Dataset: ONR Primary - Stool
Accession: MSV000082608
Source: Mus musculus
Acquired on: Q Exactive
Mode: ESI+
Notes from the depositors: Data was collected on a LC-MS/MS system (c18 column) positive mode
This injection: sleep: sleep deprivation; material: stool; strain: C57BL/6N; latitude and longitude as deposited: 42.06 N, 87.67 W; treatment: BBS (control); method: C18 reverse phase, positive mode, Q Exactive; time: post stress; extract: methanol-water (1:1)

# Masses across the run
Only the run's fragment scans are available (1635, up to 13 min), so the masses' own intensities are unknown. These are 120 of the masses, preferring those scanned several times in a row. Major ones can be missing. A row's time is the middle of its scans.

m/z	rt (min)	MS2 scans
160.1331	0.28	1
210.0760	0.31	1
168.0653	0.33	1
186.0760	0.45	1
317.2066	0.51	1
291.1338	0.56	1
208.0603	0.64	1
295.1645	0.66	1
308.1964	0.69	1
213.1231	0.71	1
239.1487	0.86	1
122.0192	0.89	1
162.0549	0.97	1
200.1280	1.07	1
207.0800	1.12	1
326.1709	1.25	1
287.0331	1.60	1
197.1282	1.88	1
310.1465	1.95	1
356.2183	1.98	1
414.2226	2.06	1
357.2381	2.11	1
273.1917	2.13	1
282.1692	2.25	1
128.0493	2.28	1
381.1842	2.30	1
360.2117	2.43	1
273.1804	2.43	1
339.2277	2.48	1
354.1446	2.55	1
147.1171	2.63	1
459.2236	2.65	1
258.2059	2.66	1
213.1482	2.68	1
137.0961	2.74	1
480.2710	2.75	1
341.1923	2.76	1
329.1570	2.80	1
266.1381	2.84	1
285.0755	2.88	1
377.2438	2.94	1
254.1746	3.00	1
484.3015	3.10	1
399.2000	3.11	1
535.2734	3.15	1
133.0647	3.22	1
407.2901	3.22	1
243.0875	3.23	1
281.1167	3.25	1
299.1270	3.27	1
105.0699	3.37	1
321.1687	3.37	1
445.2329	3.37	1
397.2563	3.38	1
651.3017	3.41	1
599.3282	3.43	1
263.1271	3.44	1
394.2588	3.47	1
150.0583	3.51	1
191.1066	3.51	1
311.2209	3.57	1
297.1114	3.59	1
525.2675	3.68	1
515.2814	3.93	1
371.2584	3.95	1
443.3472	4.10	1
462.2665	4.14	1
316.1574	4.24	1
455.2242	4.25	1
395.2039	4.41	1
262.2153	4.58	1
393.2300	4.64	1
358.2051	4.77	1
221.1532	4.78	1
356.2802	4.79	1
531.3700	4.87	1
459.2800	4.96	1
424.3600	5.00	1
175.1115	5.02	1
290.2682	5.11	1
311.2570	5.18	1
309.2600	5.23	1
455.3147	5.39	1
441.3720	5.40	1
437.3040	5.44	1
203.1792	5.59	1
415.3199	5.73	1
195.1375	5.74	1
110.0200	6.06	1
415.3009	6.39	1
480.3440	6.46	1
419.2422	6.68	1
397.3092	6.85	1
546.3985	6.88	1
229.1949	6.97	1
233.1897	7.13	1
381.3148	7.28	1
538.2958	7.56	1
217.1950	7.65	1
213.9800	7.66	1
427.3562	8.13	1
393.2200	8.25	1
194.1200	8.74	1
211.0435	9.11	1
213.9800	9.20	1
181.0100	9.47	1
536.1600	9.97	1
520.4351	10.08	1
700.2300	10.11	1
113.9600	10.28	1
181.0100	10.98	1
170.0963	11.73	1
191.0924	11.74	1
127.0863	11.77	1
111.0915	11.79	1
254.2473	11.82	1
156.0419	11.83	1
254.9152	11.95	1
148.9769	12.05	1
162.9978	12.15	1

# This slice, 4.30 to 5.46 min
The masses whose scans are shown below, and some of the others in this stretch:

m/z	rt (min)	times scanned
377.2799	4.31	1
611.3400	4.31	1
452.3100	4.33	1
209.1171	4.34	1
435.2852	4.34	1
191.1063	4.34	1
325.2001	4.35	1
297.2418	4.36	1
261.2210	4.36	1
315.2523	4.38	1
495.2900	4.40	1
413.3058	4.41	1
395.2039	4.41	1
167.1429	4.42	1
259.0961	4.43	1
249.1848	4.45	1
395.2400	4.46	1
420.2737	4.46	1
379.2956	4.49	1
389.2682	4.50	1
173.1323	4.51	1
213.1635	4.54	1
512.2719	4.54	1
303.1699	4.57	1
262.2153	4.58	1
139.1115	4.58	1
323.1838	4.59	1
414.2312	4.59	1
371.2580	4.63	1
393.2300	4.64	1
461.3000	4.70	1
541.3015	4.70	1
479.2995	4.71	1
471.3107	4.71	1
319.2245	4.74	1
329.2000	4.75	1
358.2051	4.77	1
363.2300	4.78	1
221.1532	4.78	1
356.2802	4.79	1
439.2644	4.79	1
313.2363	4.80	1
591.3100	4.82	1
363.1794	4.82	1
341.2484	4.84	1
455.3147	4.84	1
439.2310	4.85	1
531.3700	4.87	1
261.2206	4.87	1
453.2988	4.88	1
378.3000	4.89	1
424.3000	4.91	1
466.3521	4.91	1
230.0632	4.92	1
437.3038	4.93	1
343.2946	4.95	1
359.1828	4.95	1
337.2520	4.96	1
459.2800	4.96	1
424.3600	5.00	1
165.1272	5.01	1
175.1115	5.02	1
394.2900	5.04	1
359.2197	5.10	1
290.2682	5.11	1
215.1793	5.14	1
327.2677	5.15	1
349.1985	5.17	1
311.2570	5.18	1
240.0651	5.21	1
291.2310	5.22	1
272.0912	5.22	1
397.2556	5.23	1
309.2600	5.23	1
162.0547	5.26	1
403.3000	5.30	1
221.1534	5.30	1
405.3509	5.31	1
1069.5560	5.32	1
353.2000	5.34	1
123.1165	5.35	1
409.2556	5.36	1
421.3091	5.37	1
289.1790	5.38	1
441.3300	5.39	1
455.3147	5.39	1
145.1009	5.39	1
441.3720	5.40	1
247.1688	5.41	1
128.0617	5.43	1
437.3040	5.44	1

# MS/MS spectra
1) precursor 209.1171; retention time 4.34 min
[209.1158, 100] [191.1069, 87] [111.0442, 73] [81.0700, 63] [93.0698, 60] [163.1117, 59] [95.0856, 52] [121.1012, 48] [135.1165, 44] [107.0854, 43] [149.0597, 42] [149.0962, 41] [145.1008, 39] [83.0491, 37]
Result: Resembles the [M+H-H2O]+ spectrum of 5-(6-Methyl-6-hydroxyheptyl)furan-2(5H)-one (CC(C)(O)CCCCCC1C=CC(=O)O1, m/z 195.1380); the precursor differs by +O -H2. Ion formula C12H17O3+. The link is tentative.
Assigned peaks: 81.0700 C6H9+ | 83.0491 C5H7O+ | 93.0698 C7H9+ | 95.0856 C7H11+ | 107.0854 C8H11+ | 111.0442 C6H7O2+ (C6H10O lost) | 121.1012 C9H13+ (C3H4O3 lost) | 135.1165 C10H15+ (C2H2O3 lost) | 149.0597 C9H9O2+ (C3H8O lost) | 149.0962 C10H13O+ (C2H4O2 lost) | 163.1117 C11H15O+ (CH2O2 lost) | 191.1069 C12H15O2+ (H2O lost) | 209.1158 C12H17O3+ precursor

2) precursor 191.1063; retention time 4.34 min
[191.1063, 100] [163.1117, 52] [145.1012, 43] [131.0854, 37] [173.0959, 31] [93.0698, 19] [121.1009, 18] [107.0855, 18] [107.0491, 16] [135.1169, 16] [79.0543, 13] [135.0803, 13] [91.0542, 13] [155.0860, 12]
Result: The ion is C12H15O2+.
Assigned peaks: 79.0543 C6H7+ | 91.0542 C7H7+ | 93.0698 C7H9+ (C5H6O2 lost) | 107.0491 C7H7O+ (C5H8O lost) | 107.0855 C8H11+ (C4H4O2 lost) | 121.1009 C9H13+ (C3H2O2 lost) | 131.0854 C10H11+ (C2H4O2 lost) | 135.0803 C9H11O+ (C3H4O lost) | 135.1169 C10H15+ (C2O2 lost) | 145.1012 C11H13+ (CH2O2 lost) | 155.0860 C12H11+ (2 H2O lost) | 163.1117 C11H15O+ (CO lost) | 173.0959 C12H13O+ (H2O lost) | 191.1063 C12H15O2+ precursor

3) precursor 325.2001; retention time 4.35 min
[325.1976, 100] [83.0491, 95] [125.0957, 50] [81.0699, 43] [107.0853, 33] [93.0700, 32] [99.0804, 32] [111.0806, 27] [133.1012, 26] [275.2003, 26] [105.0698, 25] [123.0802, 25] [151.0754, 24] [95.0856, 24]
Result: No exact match. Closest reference: FA 18:3;O2 ([M+H-H2O]+ 293.2111), shifted by +31.9898 (+O2). That gives C18H29O5+. Treat the relationship as a lead only.
Assigned peaks: 81.0699 C6H9+ | 83.0491 C5H7O+ | 93.0700 C7H9+ | 95.0856 C7H11+ | 105.0698 C8H9+ | 107.0853 C8H11+ | 111.0806 C7H11O+ | 123.0802 C8H11O+ | 125.0957 C8H13O+ | 133.1012 C10H13+ | 151.0754 C9H11O2+ | 325.1976 C18H29O5+ precursor

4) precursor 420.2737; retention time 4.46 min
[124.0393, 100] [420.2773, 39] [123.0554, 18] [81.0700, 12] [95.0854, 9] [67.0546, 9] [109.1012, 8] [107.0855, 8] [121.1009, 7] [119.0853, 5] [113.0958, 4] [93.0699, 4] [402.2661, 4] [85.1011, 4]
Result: C24H38NO5+ fits the precursor's mass; [M+H]+ of C24H37NO5. Structure not assigned.
Assigned peaks: 67.0546 C5H7+ | 81.0700 C6H9+ | 95.0854 C7H11+ | 107.0855 C8H11+ | 109.1012 C8H13+ | 113.0958 C7H13O+ | 119.0853 C9H11+ | 121.1009 C9H13+ | 124.0393 C6H6NO2+ | 420.2773 C24H38NO5+ precursor

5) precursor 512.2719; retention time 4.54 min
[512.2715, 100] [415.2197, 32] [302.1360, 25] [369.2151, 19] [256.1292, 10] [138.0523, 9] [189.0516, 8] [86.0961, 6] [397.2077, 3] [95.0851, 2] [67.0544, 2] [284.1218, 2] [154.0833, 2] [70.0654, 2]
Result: Ion C26H39N3NaO6+, likely [M+Na]+ of C26H39N3O6; structure open. Likely class: Carboxylic acids and derivatives.
Assigned peaks: 67.0544 C5H7+ | 70.0654 C4H8N+ | 86.0961 C5H12N+ | 95.0851 C7H11+ | 138.0523 C5H9NNaO2+ | 154.0833 C6H13NNaO2+ | 189.0516 C9H10NaO3+ | 256.1292 C11H18N3O4+ | 284.1218 C10H19N3NaO5+ | 302.1360 C15H21NNaO4+ | 369.2151 C20H30N2NaO3+ | 415.2197 C21H32N2NaO5+ (C5H7NO lost) | 512.2715 C26H39N3NaO6+ precursor

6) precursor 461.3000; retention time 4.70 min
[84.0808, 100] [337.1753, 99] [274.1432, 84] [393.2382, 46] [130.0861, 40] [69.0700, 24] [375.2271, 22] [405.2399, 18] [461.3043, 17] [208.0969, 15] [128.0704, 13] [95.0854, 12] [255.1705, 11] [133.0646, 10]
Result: Ion C26H41N2O5+, likely [M+H]+ of C26H40N2O5; structure open.
Assigned peaks: 69.0700 C5H9+ | 84.0808 C5H10N+ | 95.0854 C7H11+ | 128.0704 C6H10NO2+ | 130.0861 C6H12NO2+ | 133.0646 C9H9O+ | 208.0969 C11H14NO3+ | 255.1705 C13H23N2O3+ | 274.1432 C16H20NO3+ | 337.1753 C17H25N2O5+ | 375.2271 C21H31N2O4+ (C5H10O lost) | 393.2382 C21H33N2O5+ (C5H8 lost) | 405.2399 C22H33N2O5+ (C4H8 lost) | 461.3043 C26H41N2O5+ precursor

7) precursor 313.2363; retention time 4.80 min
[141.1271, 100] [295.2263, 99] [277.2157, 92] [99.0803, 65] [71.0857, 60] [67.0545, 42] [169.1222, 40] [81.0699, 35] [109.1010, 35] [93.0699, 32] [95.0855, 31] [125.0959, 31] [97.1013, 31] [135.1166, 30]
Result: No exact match. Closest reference: FA 18:2;O ([M+H]+ 297.2424), shifted by +15.9949 (+O). Formula C18H32O4, [M+H]+. The link is tentative.
Assigned peaks: 67.0545 C5H7+ | 71.0857 C5H11+ | 81.0699 C6H9+ | 93.0699 C7H9+ | 95.0855 C7H11+ | 97.1013 C7H13+ | 99.0803 C6H11O+ | 109.1010 C8H13+ | 125.0959 C8H13O+ | 135.1166 C10H15+ | 169.1222 C10H17O2+ | 277.2157 C18H29O2+ (2 H2O lost) | 295.2263 C18H31O3+ (H2O lost)

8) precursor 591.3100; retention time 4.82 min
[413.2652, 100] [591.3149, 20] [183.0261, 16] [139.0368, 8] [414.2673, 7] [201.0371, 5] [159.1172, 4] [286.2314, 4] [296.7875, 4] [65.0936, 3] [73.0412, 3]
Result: Ion C30H48NaO10+, likely [M+Na]+ of C30H48O10; structure open. Likely class: Steroids and steroid derivatives.
Assigned peaks: 139.0368 C5H8NaO3+ | 159.1172 C12H15+ | 183.0261 C6H8NaO5+ | 201.0371 C6H10NaO6+ | 413.2652 C24H38NaO4+ | 591.3149 C30H48NaO10+ precursor

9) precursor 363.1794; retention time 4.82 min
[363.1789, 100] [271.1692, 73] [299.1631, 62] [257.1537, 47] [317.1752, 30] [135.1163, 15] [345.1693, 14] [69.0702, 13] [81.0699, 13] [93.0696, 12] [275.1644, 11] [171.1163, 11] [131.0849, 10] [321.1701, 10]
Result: Ion C20H27O6+, likely [M+H]+ of C20H26O6; structure open.
Possible structures for C20H26O6 [M+H]+ (probability): CC12CCCC3(C)C1C(CC1(CO1)C31CCC3(CCOC3=O)O1)OC2=O (7%) | CC1COC2CC34C5CC(C(C)(C)C)C36CC(=O)OC6OC4(C(=O)O5)C12 (6%) | something else (87%)
Assigned peaks: 69.0702 C5H9+ | 81.0699 C6H9+ | 93.0696 C7H9+ | 131.0849 C10H11+ | 135.1163 C10H15+ | 171.1163 C13H15+ | 257.1537 C17H21O2+ | 271.1692 C18H23O2+ (C2H4O4 lost) | 275.1644 C17H23O3+ (C3H4O3 lost) | 299.1631 C19H23O3+ (CH2O2 + H2O lost) | 317.1752 C19H25O4+ (CH2O2 lost) | 321.1701 C18H25O5+ (C2H2O lost) | 345.1693 C20H25O5+ (H2O lost) | 363.1789 C20H27O6+ precursor

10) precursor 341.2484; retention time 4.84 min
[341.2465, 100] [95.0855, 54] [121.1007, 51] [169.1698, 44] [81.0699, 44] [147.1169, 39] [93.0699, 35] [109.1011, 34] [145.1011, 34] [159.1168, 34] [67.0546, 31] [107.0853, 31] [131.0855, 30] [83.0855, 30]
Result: Best ion formula, uncertain: C23H33O2+.
Assigned peaks: 67.0546 C5H7+ | 81.0699 C6H9+ | 83.0855 C6H11+ | 93.0699 C7H9+ | 95.0855 C7H11+ | 107.0853 C8H11+ | 109.1011 C8H13+ | 121.1007 C9H13+ | 131.0855 C10H11+ | 145.1011 C11H13+ | 147.1169 C11H15+ | 159.1168 C12H15+ | 341.2465 C23H33O2+ precursor

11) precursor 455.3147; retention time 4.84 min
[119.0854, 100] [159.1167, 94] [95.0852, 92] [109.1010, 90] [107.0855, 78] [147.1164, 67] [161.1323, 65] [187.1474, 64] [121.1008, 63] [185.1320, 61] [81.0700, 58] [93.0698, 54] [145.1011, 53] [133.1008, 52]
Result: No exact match. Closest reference: enoxolone, CC1(C(=O)O)CCC2(C)CCC3(C)C(=CC(=O)C4C5(C)CCC(O)C(C)(C)C5CCC43C)C2C1 ([M+H-H2O]+ 453.3363), shifted by +1.9793 (+O -CH2). That gives C29H43O4+. The scaffold is a hypothesis.
Assigned peaks: 81.0700 C6H9+ | 93.0698 C7H9+ | 95.0852 C7H11+ | 107.0855 C8H11+ | 109.1010 C8H13+ | 119.0854 C9H11+ | 121.1008 C9H13+ | 133.1008 C10H13+ | 145.1011 C11H13+ | 147.1164 C11H15+ | 159.1167 C12H15+ | 161.1323 C12H17+ | 185.1320 C14H17+ | 187.1474 C14H19+

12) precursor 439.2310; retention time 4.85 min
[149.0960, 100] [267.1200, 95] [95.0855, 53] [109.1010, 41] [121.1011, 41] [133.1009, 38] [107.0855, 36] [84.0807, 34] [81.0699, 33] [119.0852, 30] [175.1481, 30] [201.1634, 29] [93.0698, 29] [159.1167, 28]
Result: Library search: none. No formula scored well. Fragments with one fitting formula: 159.1167 C12H15+, 149.0960 C10H13O+, 133.1009 C10H13+, 121.1011 C9H13+, 119.0852 C9H11+, 109.1010 C8H13+, 107.0855 C8H11+, 95.0855 C7H11+, 93.0698 C7H9+, 84.0807 C5H10N+, 81.0699 C6H9+. Possible markers: 84.0807 (lysine or pipecolate immonium).

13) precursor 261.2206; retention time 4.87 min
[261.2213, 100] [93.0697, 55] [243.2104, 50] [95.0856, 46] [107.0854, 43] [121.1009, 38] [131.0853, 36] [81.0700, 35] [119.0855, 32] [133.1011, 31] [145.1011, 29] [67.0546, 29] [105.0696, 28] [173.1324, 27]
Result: A weak lead: FA 18:3, C18H30O2, [M+H-H2O]+.
Assigned peaks: 67.0546 C5H7+ | 81.0700 C6H9+ | 93.0697 C7H9+ | 95.0856 C7H11+ | 105.0696 C8H9+ | 107.0854 C8H11+ | 119.0855 C9H11+ | 121.1009 C9H13+ | 131.0853 C10H11+ | 133.1011 C10H13+ | 145.1011 C11H13+ | 173.1324 C13H17+ (C5H12O lost) | 243.2104 C18H27+ (H2O lost) | 261.2213 C18H29O+ precursor

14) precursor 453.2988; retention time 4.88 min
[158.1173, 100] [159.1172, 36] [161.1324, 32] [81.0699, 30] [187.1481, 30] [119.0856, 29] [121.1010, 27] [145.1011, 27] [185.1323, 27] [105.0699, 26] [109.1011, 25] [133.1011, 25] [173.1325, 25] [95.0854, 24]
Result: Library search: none. No formula scored well. Fragments with one fitting formula: 173.1325 C13H17+, 161.1324 C12H17+, 159.1172 C12H15+, 158.1173 C8H16NO2+, 145.1011 C11H13+, 133.1011 C10H13+, 121.1010 C9H13+, 119.0856 C9H11+, 109.1011 C8H13+, 105.0699 C8H9+, 95.0854 C7H11+, 81.0699 C6H9+.

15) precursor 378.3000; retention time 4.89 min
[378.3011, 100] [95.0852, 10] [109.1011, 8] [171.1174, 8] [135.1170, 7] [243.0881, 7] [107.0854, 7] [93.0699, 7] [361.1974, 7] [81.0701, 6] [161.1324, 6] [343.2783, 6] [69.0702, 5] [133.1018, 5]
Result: The ion is C23H40NO3+.
Assigned peaks: 69.0702 C5H9+ | 81.0701 C6H9+ | 93.0699 C7H9+ | 95.0852 C7H11+ | 107.0854 C8H11+ | 109.1011 C8H13+ | 133.1018 C10H13+ | 135.1170 C10H15+ | 161.1324 C12H17+ | 171.1174 C13H15+ | 378.3011 C23H40NO3+ precursor

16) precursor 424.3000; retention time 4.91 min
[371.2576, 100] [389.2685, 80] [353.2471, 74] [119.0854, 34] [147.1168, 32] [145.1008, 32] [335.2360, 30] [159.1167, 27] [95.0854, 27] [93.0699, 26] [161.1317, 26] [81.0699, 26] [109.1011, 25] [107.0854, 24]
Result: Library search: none. No formula scored well. Fragments with one fitting formula: 161.1317 C12H17+, 159.1167 C12H15+, 147.1168 C11H15+, 145.1008 C11H13+, 119.0854 C9H11+, 109.1011 C8H13+, 107.0854 C8H11+, 95.0854 C7H11+, 93.0699 C7H9+, 81.0699 C6H9+.

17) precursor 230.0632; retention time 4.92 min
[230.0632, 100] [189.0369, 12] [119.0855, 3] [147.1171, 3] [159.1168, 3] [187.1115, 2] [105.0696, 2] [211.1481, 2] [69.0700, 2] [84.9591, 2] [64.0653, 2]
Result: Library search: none. Ranked ion formulas (unconfirmed): C13H12NOS+, score 0.68. If right, neutral C13H11NOS, [M+H]+. Under C13H12NOS+: fragments: 189.0369 C11H9OS+, 105.0696 C8H9+.

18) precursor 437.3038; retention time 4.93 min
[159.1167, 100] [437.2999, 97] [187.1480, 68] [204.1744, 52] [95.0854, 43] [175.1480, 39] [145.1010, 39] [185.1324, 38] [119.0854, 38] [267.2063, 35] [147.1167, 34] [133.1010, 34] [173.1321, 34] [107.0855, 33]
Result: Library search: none. Ranked ion formulas (unconfirmed): C21H45N2O5S+, score 0.12. Fragments with one fitting formula: 173.1321 C13H17+, 159.1167 C12H15+, 147.1167 C11H15+, 145.1010 C11H13+, 133.1010 C10H13+, 119.0854 C9H11+, 107.0855 C8H11+, 95.0854 C7H11+.

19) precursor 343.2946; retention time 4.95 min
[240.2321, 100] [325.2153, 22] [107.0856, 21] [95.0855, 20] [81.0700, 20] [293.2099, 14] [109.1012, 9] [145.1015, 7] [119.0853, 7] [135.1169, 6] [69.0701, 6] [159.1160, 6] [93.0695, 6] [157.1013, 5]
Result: The ion is C19H39N2O3+.
Assigned peaks: 69.0701 C5H9+ | 81.0700 C6H9+ | 93.0695 C7H9+ | 95.0855 C7H11+ | 107.0856 C8H11+ | 109.1012 C8H13+ | 119.0853 C9H11+ | 135.1169 C10H15+ | 145.1015 C11H13+ | 157.1013 C12H13+ | 159.1160 C12H15+ | 240.2321 C15H30NO+

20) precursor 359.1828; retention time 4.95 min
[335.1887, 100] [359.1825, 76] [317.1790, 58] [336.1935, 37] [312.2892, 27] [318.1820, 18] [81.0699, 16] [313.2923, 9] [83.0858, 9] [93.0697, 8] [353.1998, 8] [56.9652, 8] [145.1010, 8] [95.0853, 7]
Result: Best ion formula, uncertain: C19H28NaO5+. This scan alone may not settle the call.

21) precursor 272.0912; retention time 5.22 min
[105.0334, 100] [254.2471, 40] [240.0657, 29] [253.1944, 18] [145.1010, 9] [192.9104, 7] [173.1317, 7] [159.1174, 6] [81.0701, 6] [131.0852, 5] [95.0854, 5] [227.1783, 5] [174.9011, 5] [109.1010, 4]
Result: Ion C15H14NO4+, likely [M+H]+ of C15H13NO4; structure open. Likely class: Benzene and substituted derivatives.
Possible structures for C15H13NO4 [M+H]+ (probability): methyl 3-benzamido-2-hydroxybenzoate, COC(=O)c1cccc(NC(=O)c2ccccc2)c1O (4%) | methyl 2-benzamido-5-hydroxybenzoate, COC(=O)c1cc(O)ccc1NC(=O)c1ccccc1 (3%) | COC(=O)c1cc(NC(=O)c2ccccc2)ccc1O (in silico) (3%) | something else (90%)
Assigned peaks: 81.0701 C6H9+ | 105.0334 C7H5O+ | 131.0852 C10H11+ | 240.0657 C14H10NO3+ (CH4O lost)

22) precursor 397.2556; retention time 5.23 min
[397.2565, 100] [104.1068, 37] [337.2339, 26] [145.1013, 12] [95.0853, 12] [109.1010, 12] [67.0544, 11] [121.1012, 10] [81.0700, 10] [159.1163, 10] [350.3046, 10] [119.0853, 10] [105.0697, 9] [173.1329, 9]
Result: Best ion formula, uncertain: C20H38NaO6+. Another ion of the same compound would help confirm this.
Assigned peaks: 67.0544 C5H7+ | 81.0700 C6H9+ | 95.0853 C7H11+ | 105.0697 C8H9+ | 109.1010 C8H13+ | 119.0853 C9H11+ | 121.1012 C9H13+ | 145.1013 C11H13+ | 159.1163 C12H15+ | 173.1329 C13H17+ | 337.2339 C18H34NaO4+ (C2H4O2 lost) | 397.2565 C20H38NaO6+ precursor

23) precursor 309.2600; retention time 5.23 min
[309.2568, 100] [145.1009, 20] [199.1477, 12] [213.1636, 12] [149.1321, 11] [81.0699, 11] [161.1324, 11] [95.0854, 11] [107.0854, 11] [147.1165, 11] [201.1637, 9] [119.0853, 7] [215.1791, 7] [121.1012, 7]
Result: Best ion formula, uncertain: C23H33+.
Assigned peaks: 81.0699 C6H9+ | 95.0854 C7H11+ | 107.0854 C8H11+ | 119.0853 C9H11+ | 121.1012 C9H13+ | 145.1009 C11H13+ | 147.1165 C11H15+ | 149.1321 C11H17+ | 161.1324 C12H17+ | 199.1477 C15H19+ | 201.1637 C15H21+ | 213.1636 C16H21+ (C7H12 lost) | 215.1791 C16H23+ (C7H10 lost) | 309.2568 C23H33+ precursor

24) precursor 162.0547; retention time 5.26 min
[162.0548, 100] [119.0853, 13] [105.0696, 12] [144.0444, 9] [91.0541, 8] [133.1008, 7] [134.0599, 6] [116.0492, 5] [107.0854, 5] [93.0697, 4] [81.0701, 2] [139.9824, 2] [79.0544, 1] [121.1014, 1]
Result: Ion C9H8NO2+, likely [M+H]+ of C9H7NO2; structure open.

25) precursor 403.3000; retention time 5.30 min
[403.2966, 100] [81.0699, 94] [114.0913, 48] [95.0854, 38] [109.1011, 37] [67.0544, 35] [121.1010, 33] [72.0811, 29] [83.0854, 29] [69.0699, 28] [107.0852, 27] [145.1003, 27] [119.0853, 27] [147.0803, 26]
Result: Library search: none. No formula scored well. Fragments with one fitting formula: 121.1010 C9H13+, 119.0853 C9H11+, 114.0913 C6H12NO+, 109.1011 C8H13+, 107.0852 C8H11+, 95.0854 C7H11+, 83.0854 C6H11+, 81.0699 C6H9+, 72.0811 C4H10N+, 69.0699 C5H9+, 67.0544 C5H7+.

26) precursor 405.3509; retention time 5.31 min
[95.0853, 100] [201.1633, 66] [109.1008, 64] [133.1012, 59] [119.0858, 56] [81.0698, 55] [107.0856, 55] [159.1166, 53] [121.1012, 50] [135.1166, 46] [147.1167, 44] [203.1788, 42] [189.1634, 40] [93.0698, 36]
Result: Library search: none. Ranked ion formulas (unconfirmed): C30H45+, score 0.89. Under C30H45+: peaks explained: 203.1788 C15H23+, 201.1633 C15H21+, 189.1634 C14H21+, 159.1166 C12H15+, 147.1167 C11H15+, 135.1166 C10H15+, 133.1012 C10H13+, 121.1012 C9H13+, 119.0858 C9H11+, 109.1008 C8H13+, 107.0856 C8H11+, 95.0853 C7H11+, 93.0698 C7H9+, 81.0698 C6H9+.

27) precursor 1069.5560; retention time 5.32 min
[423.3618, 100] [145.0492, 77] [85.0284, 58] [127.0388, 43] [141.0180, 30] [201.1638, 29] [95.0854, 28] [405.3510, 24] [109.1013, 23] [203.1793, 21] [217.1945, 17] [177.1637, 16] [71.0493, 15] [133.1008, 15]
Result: [M+H]+ of C54H84O21; probably Soyasaponin bg, CC1=C(O)C(=O)CC(OC2CC(C)(C)CC3C4=CCC5C6(C)CCC(OC7OC(C(=O)O)C(O)C(O)C7OC7OC(CO)C(O)C(O)C7OC7OC(C)C(O)C(O)C7O)C(C)(CO)C6CCC5(C)C4(C)CCC23C)O1 or a near isomer.
Possible structures (probability): Soyasaponin bg, CC1=C(O)C(=O)CC(OC2CC(C)(C)CC3C4=CCC5C6(C)CCC(OC7OC(C(=O)O)C(O)C(O)C7OC7OC(CO)C(O)C(O)C7OC7OC(C)C(O)C(O)C7O)C(C)(CO)C6CCC5(C)C4(C)CCC23C)O1 as [M+H]+ (21%) | Primulic acid, CC1OC(OC2C(OC3CCC4(C)C(CCC5(C)C4CC=C4C6CC(C)(C)CCC6(CO)C(O)CC45C)C3(C)C)OC(C(=O)O)C(OC3OC(COC4OC(CO)C(O)C(O)C4O)C(O)C(O)C3O)C2O)C(O)C(O)C1O as [M+H-2H2O]+ (3%) | something else (76%)
Assigned peaks: 71.0493 C4H7O+ | 85.0284 C4H5O2+ | 95.0854 C7H11+ | 109.1013 C8H13+ | 127.0388 C6H7O3+ | 133.1008 C10H13+ | 141.0180 C6H5O4+ | 145.0492 C6H9O4+ | 177.1637 C13H21+ | 201.1638 C15H21+ | 203.1793 C15H23+ | 217.1945 C16H25+ | 405.3510 C30H45+ | 423.3618 C30H47O+

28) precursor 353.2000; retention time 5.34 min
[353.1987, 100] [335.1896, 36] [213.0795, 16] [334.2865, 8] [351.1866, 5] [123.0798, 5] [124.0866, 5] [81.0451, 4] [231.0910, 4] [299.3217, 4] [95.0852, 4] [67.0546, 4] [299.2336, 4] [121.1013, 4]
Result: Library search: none. Ranked ion formulas (unconfirmed): C17H29N4O2S+, score 0.67. If right, neutral C17H28N4O2S, [M+H]+. Under C17H29N4O2S+: assigned product ions: 335.1896 C17H27N4OS+, 231.0910 C8H15N4O2S+, 213.0795 C8H13N4OS+, 124.0866 C6H10N3+, 123.0798 C8H11O+, 121.1013 C9H13+, 95.0852 C7H11+, 81.0451 C4H5N2+, 67.0546 C5H7+. Mass differences fit H2O to 335.1896.

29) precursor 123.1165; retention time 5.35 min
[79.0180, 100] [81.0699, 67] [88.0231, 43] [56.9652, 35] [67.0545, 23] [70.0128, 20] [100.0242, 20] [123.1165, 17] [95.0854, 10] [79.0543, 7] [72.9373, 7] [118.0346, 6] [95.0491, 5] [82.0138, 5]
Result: Best ion formula, uncertain: C9H15+. Some main peaks are unassigned, so the spectrum may be mixed.

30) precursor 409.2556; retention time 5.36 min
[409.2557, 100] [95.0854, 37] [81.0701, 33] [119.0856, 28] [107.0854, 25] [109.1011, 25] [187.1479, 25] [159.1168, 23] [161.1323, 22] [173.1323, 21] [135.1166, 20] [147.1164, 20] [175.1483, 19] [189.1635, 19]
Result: Best ion formula, uncertain: C21H38NaO6+. This scan alone may not settle the call.
Assigned peaks: 81.0701 C6H9+ | 95.0854 C7H11+ | 107.0854 C8H11+ | 109.1011 C8H13+ | 119.0856 C9H11+ | 135.1166 C10H15+ | 147.1164 C11H15+ | 159.1168 C12H15+ | 161.1323 C12H17+ | 173.1323 C13H17+ | 175.1483 C13H19+ | 187.1479 C14H19+ | 189.1635 C14H21+ | 409.2557 C21H38NaO6+ precursor

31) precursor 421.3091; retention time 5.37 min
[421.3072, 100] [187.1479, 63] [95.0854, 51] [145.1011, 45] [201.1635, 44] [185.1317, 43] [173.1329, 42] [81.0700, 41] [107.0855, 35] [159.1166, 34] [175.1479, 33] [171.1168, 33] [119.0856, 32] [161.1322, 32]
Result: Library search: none. No formula scored well. Fragments with one fitting formula: 173.1329 C13H17+, 171.1168 C13H15+, 161.1322 C12H17+, 159.1166 C12H15+, 145.1011 C11H13+, 119.0856 C9H11+, 107.0855 C8H11+, 95.0854 C7H11+, 81.0700 C6H9+.

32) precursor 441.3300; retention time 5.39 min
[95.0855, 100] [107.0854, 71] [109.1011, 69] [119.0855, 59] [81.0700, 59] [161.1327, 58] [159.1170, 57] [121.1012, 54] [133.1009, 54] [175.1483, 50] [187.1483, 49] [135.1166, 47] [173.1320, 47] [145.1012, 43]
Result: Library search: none. Ranked ion formulas (unconfirmed): C24H45N2O5+, score 0.24. Fragments with one fitting formula: 173.1320 C13H17+, 161.1327 C12H17+, 159.1170 C12H15+, 145.1012 C11H13+, 135.1166 C10H15+, 133.1009 C10H13+, 121.1012 C9H13+, 119.0855 C9H11+, 109.1011 C8H13+, 107.0854 C8H11+, 95.0855 C7H11+, 81.0700 C6H9+.

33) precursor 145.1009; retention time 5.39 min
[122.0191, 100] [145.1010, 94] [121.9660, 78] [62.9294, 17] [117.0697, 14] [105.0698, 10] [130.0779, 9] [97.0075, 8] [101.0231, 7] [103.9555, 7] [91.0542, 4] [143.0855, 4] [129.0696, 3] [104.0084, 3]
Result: Best ion formula, uncertain: C11H13+. Possibly formed in the source. Some main peaks are unassigned, so the spectrum may be mixed.

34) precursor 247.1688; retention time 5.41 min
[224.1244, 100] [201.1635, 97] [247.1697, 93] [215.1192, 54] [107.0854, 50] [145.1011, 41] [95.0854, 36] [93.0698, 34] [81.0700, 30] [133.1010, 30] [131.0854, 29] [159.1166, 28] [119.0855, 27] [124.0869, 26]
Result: The ion is C16H23O2+.
Possible structures for C16H22O2 [M+H]+ (probability): C=C1CCCC2(C)CC3OC(=O)C4(CC4)C3CC12 (22%) | C=C1CC2CC3C(=C)CCCC3(C)CC2OC1=O (8%) | something else (70%)
Assigned peaks: 81.0700 C6H9+ | 93.0698 C7H9+ | 95.0854 C7H11+ | 107.0854 C8H11+ | 119.0855 C9H11+ | 131.0854 C10H11+ | 133.1010 C10H13+ | 145.1011 C11H13+ | 159.1166 C12H15+ (C4H8O2 lost) | 201.1635 C15H21+ (CH2O2 lost) | 247.1697 C16H23O2+ precursor

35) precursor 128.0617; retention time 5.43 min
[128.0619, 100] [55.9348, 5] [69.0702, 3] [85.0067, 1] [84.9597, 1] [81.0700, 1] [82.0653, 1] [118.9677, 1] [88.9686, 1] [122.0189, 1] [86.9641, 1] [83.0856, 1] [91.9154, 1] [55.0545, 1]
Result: Likely inorganic or metal-containing ion. This scan alone may not settle the call.

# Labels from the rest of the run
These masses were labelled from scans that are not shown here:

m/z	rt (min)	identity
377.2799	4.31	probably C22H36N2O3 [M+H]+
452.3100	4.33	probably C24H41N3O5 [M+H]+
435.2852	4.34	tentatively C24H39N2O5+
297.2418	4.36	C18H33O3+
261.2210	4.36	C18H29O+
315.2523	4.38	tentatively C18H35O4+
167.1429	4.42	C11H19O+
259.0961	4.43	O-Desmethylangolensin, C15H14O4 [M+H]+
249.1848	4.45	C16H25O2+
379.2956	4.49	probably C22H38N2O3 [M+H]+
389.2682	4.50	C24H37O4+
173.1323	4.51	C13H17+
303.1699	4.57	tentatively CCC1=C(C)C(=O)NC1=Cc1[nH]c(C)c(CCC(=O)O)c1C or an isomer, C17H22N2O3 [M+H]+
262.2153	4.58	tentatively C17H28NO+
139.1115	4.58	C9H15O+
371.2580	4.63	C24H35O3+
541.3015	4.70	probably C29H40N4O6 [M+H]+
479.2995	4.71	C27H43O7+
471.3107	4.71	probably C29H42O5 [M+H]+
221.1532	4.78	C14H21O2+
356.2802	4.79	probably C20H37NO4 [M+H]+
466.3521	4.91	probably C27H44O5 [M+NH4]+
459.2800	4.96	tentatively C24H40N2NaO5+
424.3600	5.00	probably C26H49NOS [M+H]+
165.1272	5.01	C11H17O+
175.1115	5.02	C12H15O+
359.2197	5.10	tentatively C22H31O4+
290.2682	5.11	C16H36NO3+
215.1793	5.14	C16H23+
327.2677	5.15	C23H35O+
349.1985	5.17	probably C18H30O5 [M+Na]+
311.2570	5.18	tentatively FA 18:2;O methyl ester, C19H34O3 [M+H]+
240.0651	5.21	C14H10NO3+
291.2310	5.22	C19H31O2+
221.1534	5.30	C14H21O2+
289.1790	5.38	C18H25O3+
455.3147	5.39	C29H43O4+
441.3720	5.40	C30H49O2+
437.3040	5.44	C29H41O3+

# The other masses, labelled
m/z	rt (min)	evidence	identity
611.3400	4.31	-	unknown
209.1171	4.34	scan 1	C12H17O3+
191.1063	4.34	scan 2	C12H15O2+
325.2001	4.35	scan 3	C18H29O5+
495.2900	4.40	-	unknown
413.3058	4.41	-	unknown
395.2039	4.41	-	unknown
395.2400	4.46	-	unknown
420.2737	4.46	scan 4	probably C24H37NO5 [M+H]+
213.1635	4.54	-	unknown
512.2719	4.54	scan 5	probably C26H39N3O6 [M+Na]+
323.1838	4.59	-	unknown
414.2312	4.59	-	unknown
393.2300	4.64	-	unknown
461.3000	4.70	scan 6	probably C26H40N2O5 [M+H]+
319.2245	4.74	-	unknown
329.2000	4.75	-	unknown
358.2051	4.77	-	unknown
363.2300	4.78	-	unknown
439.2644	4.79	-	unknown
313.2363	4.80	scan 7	probably C18H32O4 [M+H]+
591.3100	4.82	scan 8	probably C30H48O10 [M+Na]+
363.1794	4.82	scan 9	probably C20H26O6 [M+H]+
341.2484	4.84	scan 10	tentatively C23H33O2+
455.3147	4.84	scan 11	C29H43O4+
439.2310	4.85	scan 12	unknown
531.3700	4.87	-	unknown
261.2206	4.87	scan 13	tentatively FA 18:3, C18H30O2 [M+H-H2O]+
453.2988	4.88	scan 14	unknown
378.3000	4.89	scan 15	C23H40NO3+
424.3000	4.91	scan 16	unknown
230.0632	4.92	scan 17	unknown
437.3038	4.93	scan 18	unknown
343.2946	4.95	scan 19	C19H39N2O3+
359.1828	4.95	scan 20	tentatively C19H28NaO5+
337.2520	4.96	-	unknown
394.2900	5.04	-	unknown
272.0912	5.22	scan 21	probably C15H13NO4 [M+H]+
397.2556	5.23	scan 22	tentatively C20H38NaO6+
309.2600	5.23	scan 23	tentatively C23H33+
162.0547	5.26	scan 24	probably C9H7NO2 [M+H]+
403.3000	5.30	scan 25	unknown
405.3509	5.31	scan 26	unknown
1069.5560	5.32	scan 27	likely Soyasaponin bg or an isomer, C54H84O21 [M+H]+
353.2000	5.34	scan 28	unknown
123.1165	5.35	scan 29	tentatively C9H15+ (the spectrum may be mixed)
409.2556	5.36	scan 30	tentatively C21H38NaO6+
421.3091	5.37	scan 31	unknown
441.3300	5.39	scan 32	unknown
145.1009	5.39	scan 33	tentatively C11H13+ (the spectrum may be mixed)
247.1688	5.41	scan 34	C16H23O2+
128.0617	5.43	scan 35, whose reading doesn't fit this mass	unknown